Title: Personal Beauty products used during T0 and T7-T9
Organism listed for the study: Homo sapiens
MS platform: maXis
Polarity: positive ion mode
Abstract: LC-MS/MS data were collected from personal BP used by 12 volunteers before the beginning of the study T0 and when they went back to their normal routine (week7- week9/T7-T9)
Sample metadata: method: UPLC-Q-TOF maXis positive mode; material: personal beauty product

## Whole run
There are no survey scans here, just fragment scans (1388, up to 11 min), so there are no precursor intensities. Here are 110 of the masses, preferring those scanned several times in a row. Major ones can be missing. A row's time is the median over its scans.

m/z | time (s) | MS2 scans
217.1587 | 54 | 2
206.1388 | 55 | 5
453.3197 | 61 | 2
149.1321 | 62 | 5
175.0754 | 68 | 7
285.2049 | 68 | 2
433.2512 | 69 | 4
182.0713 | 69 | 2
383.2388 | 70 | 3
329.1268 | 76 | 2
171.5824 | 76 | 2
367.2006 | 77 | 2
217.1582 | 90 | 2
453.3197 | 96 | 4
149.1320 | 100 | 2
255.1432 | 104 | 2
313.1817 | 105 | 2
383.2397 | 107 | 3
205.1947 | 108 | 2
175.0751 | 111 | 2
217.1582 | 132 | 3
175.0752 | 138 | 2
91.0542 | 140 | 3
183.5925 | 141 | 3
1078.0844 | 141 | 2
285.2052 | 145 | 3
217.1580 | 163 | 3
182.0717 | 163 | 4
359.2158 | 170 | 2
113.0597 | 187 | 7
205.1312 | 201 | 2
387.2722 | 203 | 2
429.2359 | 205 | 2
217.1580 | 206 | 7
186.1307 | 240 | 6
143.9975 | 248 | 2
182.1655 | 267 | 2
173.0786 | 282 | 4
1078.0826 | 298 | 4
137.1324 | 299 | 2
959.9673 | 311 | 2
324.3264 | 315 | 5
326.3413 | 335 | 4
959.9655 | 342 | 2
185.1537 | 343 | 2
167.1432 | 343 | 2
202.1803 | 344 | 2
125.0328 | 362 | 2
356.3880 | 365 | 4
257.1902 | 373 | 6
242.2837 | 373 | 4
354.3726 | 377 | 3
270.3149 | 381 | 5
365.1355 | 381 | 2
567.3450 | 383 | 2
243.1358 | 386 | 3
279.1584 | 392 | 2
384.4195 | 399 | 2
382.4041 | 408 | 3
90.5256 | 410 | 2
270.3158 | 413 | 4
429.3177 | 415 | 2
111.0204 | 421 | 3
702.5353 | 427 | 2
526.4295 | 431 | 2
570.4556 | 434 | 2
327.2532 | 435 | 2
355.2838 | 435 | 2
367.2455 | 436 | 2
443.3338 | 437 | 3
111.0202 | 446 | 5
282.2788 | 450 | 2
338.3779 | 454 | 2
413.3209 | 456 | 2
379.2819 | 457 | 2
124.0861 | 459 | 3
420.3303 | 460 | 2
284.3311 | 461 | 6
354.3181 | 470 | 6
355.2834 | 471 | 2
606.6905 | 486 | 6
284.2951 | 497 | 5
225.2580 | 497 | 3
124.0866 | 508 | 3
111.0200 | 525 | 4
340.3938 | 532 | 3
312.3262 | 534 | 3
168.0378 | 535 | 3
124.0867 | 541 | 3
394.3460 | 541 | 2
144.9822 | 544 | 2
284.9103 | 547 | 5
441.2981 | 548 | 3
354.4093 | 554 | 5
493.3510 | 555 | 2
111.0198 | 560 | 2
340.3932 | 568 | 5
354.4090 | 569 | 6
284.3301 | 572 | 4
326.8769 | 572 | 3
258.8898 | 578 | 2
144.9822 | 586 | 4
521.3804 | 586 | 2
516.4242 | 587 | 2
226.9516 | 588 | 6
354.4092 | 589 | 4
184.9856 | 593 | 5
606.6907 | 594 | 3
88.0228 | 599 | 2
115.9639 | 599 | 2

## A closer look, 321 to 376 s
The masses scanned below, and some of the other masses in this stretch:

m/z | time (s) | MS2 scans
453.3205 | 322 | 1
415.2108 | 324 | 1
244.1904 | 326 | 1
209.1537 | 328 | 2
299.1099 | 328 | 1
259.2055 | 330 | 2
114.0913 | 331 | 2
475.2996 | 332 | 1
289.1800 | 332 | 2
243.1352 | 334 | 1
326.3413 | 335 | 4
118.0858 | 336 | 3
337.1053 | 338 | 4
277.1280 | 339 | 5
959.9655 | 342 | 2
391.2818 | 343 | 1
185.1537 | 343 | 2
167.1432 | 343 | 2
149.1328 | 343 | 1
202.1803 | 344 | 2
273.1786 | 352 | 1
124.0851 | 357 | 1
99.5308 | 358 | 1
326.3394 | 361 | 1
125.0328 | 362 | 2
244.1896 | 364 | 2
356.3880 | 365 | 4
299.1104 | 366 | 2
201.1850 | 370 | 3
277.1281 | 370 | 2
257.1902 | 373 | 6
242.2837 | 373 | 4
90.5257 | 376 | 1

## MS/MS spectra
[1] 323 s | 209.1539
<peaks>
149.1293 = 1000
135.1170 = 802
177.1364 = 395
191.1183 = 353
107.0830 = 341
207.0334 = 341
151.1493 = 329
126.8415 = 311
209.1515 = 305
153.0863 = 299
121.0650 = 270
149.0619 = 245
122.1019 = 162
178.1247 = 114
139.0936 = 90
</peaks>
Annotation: Ion formula probably C13H21O2+. Some main peaks are unassigned, so the spectrum may be mixed.

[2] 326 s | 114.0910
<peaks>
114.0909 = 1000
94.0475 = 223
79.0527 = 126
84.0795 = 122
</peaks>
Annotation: C6H12NO+; most likely C6H11NO as [M+H]+. No structure assigned.
Assigned peaks:
- 79.0527: C6H7+
- 84.0795: C5H10N+
- 114.0909: precursor

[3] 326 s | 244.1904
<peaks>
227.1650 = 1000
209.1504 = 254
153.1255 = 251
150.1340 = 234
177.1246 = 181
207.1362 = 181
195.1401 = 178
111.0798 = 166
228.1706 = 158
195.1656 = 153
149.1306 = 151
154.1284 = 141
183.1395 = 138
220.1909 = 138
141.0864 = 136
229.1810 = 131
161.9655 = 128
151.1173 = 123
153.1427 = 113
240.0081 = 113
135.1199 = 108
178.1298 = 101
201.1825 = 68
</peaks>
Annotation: Ion formula C13H26NO3+; adduct and structure open. Some main peaks are unassigned, so the spectrum may be mixed.

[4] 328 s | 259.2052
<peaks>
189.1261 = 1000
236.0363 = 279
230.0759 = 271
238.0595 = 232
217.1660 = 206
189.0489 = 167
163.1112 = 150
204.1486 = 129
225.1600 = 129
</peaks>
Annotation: Formula candidates: C18H27O+, score 0.30. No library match.

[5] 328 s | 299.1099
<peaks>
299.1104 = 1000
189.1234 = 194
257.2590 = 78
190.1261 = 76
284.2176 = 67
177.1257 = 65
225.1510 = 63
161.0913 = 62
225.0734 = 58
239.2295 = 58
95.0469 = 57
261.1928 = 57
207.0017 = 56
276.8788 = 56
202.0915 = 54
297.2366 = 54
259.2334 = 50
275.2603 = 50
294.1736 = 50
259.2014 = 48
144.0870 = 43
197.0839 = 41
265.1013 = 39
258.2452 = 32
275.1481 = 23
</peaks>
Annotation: Ion formula C12H20NaO7+; adduct and structure open. Another ion of the same compound would help confirm this.

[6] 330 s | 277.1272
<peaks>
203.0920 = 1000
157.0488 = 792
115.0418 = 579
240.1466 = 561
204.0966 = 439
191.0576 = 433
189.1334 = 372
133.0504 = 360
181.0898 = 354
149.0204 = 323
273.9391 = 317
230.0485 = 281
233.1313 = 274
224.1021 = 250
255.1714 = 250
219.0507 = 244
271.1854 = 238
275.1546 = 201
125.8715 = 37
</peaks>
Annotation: [M+H]+ of C12H20O7, probably Triethyl citrate, CCOC(=O)CC(O)(CC(=O)OCC)C(=O)OCC. Some main peaks are unassigned, so the spectrum may be mixed.

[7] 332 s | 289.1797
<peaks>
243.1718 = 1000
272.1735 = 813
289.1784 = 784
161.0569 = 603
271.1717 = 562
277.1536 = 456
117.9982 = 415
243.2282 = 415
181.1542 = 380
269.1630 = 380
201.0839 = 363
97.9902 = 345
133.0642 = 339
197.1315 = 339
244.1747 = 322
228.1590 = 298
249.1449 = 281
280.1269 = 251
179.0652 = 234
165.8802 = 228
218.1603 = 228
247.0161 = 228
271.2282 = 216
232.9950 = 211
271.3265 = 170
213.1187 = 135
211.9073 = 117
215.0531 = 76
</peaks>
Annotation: Ion formula probably C18H25O3+. Some main peaks are unassigned, so the spectrum may be mixed.

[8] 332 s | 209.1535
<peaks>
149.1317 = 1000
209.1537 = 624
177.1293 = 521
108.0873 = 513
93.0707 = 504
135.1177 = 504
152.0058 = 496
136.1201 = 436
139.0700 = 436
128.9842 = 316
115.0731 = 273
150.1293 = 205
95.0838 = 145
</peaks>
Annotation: Ion formula probably C13H21O2+.

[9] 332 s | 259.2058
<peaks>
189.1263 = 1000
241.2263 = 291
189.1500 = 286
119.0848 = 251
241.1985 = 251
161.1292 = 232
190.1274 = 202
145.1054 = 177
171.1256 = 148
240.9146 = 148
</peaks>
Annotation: Ion formula probably C18H27O+.

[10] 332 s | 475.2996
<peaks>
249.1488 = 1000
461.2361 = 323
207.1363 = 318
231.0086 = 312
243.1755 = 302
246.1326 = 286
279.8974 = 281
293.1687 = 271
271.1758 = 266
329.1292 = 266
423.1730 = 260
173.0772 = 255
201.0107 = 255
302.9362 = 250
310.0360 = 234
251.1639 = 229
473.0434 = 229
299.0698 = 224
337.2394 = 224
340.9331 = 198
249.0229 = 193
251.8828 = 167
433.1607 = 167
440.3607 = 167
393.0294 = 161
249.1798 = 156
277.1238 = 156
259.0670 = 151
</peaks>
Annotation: Ion formula probably C26H44NaO6+. Another ion of the same compound would help confirm this. Some main peaks are unassigned, so the spectrum may be mixed.

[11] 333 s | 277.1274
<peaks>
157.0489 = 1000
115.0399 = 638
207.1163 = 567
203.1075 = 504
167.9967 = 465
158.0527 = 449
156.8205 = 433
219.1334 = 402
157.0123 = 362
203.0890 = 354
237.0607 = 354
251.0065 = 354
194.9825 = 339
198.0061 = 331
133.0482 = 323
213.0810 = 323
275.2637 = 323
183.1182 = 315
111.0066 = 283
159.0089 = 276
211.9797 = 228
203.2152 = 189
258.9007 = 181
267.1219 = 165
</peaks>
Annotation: [M+H]+ of C12H20O7; best candidate, uncertain: Triethyl citrate, CCOC(=O)CC(O)(CC(=O)OCC)C(=O)OCC. Some main peaks are unassigned, so the spectrum may be mixed.

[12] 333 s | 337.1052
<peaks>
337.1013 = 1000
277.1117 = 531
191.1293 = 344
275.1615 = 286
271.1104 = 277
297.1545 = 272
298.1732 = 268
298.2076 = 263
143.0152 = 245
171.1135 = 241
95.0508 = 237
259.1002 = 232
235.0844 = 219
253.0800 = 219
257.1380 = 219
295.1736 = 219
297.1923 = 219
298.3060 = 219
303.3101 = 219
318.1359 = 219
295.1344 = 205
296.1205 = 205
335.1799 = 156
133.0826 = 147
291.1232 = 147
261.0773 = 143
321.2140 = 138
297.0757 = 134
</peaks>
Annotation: Ion formula C18H18NaO5+; adduct and structure open. Another ion of the same compound would help confirm this. Some main peaks are unassigned, so the spectrum may be mixed.

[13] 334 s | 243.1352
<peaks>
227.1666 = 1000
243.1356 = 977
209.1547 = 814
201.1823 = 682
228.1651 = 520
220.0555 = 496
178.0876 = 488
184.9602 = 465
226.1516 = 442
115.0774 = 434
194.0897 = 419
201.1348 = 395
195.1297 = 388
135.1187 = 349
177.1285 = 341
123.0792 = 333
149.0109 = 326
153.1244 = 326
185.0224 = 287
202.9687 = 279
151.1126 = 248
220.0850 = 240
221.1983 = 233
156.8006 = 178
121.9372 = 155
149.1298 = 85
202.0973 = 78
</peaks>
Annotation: Ion formula probably C14H20NaO2+. Another ion of the same compound would help confirm this. Some main peaks are unassigned, so the spectrum may be mixed.

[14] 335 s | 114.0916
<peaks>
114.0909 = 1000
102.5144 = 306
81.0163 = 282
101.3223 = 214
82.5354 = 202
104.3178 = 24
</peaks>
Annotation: Ion formula C6H12NO+; adduct and structure open. This scan alone may not settle the call.

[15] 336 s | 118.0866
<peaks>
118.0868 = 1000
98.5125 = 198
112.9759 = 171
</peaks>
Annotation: Ion formula probably C5H12NO2+. This scan alone may not settle the call.

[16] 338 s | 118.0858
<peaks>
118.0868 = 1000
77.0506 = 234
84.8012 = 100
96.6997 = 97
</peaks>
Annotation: Ion formula probably C5H12NO2+. This scan alone may not settle the call.

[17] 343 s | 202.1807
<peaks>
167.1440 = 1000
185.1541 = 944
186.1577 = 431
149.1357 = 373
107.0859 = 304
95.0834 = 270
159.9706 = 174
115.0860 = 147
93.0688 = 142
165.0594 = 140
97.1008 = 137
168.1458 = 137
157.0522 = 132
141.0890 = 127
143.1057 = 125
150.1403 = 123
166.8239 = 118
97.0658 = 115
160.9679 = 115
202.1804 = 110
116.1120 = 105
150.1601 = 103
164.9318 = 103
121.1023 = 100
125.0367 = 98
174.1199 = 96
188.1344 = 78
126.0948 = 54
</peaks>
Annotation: Ion formula C11H24NO2+; adduct and structure open.
Assigned peaks:
- 93.0688: C7H9+
- 97.0658: C6H9O+
- 97.1008: C7H13+
- 107.0859: C8H11+
- 121.1023: C9H13+
- 143.1057: C8H15O2+
- 167.1440: C11H19O+
- 185.1541: C11H21O2+
- 202.1804: precursor

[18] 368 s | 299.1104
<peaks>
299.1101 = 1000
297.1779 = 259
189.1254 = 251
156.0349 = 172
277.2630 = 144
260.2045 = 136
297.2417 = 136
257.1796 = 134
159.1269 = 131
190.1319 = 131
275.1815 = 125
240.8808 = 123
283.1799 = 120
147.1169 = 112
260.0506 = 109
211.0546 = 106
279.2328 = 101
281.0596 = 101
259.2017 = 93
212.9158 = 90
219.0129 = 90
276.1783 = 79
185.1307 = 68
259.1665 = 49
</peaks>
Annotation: Ion formula probably C12H20NaO7+. Another ion of the same compound would help confirm this. Some main peaks are unassigned, so the spectrum may be mixed.

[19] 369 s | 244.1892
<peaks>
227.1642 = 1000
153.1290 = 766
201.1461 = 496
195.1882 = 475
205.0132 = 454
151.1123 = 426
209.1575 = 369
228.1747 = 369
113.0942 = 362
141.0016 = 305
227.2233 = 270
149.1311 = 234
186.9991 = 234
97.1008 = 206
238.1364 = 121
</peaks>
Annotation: Ion formula C13H26NO3+; adduct and structure open. This scan alone may not settle the call. Some main peaks are unassigned, so the spectrum may be mixed.

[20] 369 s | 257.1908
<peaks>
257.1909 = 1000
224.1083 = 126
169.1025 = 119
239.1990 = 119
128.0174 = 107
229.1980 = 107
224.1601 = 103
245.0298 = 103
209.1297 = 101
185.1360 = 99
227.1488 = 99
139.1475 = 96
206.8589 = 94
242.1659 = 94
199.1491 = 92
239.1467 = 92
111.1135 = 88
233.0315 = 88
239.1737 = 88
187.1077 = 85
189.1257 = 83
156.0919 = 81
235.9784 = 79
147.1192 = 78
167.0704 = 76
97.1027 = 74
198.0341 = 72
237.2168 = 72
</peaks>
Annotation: Ion formula probably C18H25O+. This scan alone may not settle the call.

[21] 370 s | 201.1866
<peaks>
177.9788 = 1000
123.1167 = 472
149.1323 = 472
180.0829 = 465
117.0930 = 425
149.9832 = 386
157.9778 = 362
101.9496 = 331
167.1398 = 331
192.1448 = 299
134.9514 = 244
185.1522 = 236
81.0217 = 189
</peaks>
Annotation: Formula: undetermined. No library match.

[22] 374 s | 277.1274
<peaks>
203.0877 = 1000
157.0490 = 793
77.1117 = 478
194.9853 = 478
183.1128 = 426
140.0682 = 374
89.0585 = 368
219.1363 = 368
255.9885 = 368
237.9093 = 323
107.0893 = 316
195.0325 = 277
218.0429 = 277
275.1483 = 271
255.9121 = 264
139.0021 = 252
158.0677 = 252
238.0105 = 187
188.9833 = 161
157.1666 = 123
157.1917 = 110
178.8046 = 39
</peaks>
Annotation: Ion formula probably C12H21O7+. Some main peaks are unassigned, so the spectrum may be mixed.

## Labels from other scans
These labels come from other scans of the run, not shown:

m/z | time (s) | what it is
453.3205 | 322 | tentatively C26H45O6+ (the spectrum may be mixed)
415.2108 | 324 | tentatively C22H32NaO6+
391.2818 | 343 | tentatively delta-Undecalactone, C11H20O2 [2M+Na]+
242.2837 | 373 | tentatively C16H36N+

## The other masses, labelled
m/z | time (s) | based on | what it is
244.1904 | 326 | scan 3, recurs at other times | probably C13H26NO3+ (the spectrum may be mixed) (perhaps background, or a peak's tail)
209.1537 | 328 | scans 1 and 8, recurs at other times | tentatively C13H21O2+ (the spectrum may be mixed) (perhaps background, or a peak's tail)
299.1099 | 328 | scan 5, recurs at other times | probably C12H20NaO7+ (perhaps background, or a peak's tail)
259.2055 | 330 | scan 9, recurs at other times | tentatively C18H27O+ (perhaps background, or a peak's tail)
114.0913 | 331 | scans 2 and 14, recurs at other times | probably C6H11NO [M+H]+ (perhaps background, or a peak's tail)
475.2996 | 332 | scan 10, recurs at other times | tentatively C26H44NaO6+ (the spectrum may be mixed) (perhaps background, or a peak's tail)
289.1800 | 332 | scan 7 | tentatively C18H25O3+ (the spectrum may be mixed)
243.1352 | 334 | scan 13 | tentatively C14H20NaO2+ (the spectrum may be mixed)
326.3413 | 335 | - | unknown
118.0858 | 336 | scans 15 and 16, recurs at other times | tentatively C5H12NO2+ (perhaps background, or a peak's tail)
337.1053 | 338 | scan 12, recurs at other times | probably C18H18NaO5+ (the spectrum may be mixed) (perhaps background, or a peak's tail)
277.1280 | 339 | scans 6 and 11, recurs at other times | likely Triethyl citrate, C12H20O7 [M+H]+ (the spectrum may be mixed), usually a lab contaminant (perhaps background, or a peak's tail)
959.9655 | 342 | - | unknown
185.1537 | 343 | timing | probably [M+H]+ of the molecule that gives 391.2818 (tentatively delta-Undecalactone)
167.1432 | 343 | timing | probably [M+H-H2O]+ of the molecule that gives 391.2818 (tentatively delta-Undecalactone)
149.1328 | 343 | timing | probably [M+H-2H2O]+ of the molecule that gives 391.2818 (tentatively delta-Undecalactone)
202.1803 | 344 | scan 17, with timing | probably [M+NH4]+ of the molecule that gives 391.2818 (tentatively delta-Undecalactone)
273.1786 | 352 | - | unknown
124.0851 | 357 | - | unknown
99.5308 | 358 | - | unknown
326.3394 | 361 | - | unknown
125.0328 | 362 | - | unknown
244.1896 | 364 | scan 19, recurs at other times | probably C13H26NO3+ (the spectrum may be mixed) (perhaps background, or a peak's tail)
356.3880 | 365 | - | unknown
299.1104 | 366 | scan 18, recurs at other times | tentatively C12H20NaO7+ (the spectrum may be mixed) (perhaps background, or a peak's tail)
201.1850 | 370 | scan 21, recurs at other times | unknown (perhaps background, or a peak's tail)
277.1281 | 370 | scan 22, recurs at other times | tentatively C12H21O7+ (the spectrum may be mixed) (perhaps background, or a peak's tail)
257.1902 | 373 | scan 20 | tentatively C18H25O+
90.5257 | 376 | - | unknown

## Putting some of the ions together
- At 343 s, 5 masses probably come from one molecule, tentatively delta-Undecalactone (C11H20O2): 391.2818 [2M+Na]+, 185.1537 [M+H]+, 202.1803 [M+NH4]+, 167.1432 [M+H-H2O]+ and 149.1328 [M+H-2H2O]+.